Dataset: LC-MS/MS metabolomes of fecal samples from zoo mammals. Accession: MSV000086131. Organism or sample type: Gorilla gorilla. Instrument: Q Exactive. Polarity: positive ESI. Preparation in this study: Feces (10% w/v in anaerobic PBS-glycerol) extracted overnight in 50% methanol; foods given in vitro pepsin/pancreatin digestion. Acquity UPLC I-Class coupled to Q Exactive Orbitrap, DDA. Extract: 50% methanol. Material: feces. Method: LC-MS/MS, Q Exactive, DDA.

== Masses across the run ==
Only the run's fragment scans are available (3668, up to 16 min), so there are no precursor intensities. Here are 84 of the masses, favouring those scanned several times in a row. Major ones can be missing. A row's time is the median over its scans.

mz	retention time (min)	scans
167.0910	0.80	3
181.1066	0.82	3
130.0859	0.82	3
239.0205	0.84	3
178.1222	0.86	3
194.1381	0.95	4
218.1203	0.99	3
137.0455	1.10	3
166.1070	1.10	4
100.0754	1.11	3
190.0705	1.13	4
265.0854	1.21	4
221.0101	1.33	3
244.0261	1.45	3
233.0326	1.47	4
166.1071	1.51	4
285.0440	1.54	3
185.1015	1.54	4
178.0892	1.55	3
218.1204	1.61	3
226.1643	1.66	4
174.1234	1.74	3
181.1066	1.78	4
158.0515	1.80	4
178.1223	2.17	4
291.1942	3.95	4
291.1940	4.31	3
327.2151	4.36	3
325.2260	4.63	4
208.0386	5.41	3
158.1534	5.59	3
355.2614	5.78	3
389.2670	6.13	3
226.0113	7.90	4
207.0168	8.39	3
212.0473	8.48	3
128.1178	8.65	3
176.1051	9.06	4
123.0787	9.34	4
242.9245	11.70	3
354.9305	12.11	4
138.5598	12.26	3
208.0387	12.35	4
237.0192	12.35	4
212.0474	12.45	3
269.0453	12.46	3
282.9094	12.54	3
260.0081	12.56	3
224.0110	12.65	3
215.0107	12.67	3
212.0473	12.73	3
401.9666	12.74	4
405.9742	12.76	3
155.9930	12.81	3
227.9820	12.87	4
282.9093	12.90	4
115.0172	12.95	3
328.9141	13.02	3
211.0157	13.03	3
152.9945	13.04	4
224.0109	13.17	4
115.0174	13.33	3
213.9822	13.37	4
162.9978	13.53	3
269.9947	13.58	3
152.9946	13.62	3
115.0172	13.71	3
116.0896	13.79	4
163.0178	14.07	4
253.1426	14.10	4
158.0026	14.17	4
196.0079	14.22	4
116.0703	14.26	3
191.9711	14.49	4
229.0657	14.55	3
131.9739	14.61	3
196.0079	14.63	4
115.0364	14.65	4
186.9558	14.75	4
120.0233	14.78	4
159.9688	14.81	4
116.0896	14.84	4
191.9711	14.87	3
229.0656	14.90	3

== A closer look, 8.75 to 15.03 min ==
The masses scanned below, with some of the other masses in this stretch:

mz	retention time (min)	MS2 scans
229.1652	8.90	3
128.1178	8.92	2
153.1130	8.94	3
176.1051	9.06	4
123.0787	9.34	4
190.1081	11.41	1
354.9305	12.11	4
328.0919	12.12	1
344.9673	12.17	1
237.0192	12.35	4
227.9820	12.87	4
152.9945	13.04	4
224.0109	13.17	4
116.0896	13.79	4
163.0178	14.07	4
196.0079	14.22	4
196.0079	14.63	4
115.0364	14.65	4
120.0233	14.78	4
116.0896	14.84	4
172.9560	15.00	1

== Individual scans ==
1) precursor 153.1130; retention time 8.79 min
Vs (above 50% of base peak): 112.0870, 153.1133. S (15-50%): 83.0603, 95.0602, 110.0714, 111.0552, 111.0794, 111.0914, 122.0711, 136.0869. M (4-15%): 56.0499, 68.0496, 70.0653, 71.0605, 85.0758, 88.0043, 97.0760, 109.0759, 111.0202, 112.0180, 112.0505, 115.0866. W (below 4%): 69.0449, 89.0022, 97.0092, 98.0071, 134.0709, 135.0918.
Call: Composition C7H13N4+; not identified further.
Annotated peaks:
- 153.1133 = C7H13N4+ (precursor)
- 136.0869 = C7H10N3+ (loss of NH3)
- 122.0711 = C6H8N3+ (loss of CH5N)
- 112.0870 = C5H10N3+ (loss of C2H3N)
- 111.0914 = C6H11N2+ (loss of CH2N2)
- 110.0714 = C5H8N3+ (loss of C2H5N)
- 109.0759 = C6H9N2+ (loss of CH4N2)
- 97.0760 = C5H9N2+ (loss of C2H4N2)
- 95.0602 = C5H7N2+ (loss of C2H6N2)
- 85.0758 = C4H9N2+ (loss of C3H4N2)
- 83.0603 = C4H7N2+ (loss of C3H6N2)
- 71.0605 = C3H7N2+ (loss of C4H6N2)
- 70.0653 = C4H8N+ (loss of C3H5N3)
- 69.0449 = C3H5N2+ (loss of C4H8N2)
- 68.0496 = C4H6N+ (loss of C3H7N3)
- 56.0499 = C3H6N+ (loss of C4H7N3)

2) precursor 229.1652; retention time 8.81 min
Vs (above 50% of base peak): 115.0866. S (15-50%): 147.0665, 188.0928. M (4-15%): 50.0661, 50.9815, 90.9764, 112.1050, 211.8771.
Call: Composition C10H21N4O2+; not identified further.
Annotated peaks:
- 115.0866 = C5H11N2O+ (loss of C5H10N2O)

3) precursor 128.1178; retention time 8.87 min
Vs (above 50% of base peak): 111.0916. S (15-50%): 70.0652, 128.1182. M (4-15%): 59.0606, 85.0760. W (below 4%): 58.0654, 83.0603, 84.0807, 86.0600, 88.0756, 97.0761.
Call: Composition C6H14N3+; not identified further.
Annotated peaks:
- 128.1182 = C6H14N3+ (precursor)
- 111.0916 = C6H11N2+ (loss of NH3)
- 85.0760 = C4H9N2+ (loss of C2H5N)
- 70.0652 = C4H8N+ (loss of C2H6N2)
- 59.0606 = C2H7N2+ (loss of C4H7N)
Structure candidates for C6H13N3 [M+H]+, most likely first:
- (2-methyl-1,4,5,6-tetrahydropyrimidin-6-yl)methanamine, CC1=NCCC(CN)N1 12%
- 3-(3-aminopropylamino)propanenitrile, N#CCCNCCCN 6%
- not listed 82%

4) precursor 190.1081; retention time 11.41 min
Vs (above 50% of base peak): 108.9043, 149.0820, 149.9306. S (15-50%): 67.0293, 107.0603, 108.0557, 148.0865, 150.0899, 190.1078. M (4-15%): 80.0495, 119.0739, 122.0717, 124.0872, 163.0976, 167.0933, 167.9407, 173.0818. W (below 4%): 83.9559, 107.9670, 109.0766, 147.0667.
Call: Composition C9H12N5+; not identified further. This scan alone may not settle the call.
Annotated peaks:
- 190.1078 = C9H12N5+ (precursor)
- 173.0818 = C9H9N4+ (loss of NH3)
- 163.0976 = C8H11N4+ (loss of HCN)
- 149.0820 = C7H9N4+ (loss of C2H3N)
- 148.0865 = C8H10N3+ (loss of CH2N2)
- 124.0872 = C6H10N3+ (loss of C3H2N2)
- 122.0717 = C6H8N3+ (loss of C3H4N2)
- 108.0557 = C5H6N3+ (loss of C4H6N2)
- 107.0603 = C6H7N2+ (loss of C3H5N3)
- 80.0495 = C5H6N+ (loss of C4H6N4)
- 67.0293 = C3H3N2+ (loss of C6H9N3)

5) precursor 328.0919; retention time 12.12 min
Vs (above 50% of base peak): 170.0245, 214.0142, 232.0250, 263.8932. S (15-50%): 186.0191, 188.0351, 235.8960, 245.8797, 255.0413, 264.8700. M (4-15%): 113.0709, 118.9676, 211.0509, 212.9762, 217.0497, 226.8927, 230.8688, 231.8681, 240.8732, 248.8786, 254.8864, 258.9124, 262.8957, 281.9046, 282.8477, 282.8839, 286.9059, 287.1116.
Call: Low-mass fragments fit 113.0709 C5H9N2O+. No formula scored well. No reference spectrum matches.

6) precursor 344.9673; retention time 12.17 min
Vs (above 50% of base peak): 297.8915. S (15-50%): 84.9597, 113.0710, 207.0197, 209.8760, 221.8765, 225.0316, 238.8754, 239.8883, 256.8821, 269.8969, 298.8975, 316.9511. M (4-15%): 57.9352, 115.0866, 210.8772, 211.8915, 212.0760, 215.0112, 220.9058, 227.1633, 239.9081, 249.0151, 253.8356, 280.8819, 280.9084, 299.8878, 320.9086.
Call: Reads as inorganic or metal-containing ion.

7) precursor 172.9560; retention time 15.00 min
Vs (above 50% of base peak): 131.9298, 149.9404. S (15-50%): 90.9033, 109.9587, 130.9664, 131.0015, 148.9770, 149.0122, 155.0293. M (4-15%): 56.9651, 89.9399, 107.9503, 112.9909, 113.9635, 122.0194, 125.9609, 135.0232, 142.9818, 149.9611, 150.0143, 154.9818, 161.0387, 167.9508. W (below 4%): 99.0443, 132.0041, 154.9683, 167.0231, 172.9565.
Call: Reads as inorganic or metal-containing ion.

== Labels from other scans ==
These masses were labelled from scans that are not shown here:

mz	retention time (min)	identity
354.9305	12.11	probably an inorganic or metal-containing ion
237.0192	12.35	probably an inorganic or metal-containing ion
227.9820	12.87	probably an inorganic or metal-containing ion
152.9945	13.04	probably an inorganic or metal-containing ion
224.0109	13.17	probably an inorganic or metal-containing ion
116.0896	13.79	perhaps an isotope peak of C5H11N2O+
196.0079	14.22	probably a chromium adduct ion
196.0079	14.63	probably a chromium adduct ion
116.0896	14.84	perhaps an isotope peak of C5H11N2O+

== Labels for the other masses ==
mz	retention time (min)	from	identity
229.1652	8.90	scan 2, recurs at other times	C10H21N4O2+ (perhaps background, or a peak's tail)
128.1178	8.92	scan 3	C6H14N3+
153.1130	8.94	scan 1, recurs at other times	C7H13N4+ (perhaps background, or a peak's tail)
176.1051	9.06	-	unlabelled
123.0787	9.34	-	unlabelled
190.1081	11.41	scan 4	probably C9H12N5+
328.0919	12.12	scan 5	unlabelled
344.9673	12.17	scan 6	probably an inorganic or metal-containing ion
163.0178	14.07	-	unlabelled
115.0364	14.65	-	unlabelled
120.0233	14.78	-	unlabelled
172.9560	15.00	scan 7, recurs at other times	probably an inorganic or metal-containing ion (perhaps background, or a peak's tail)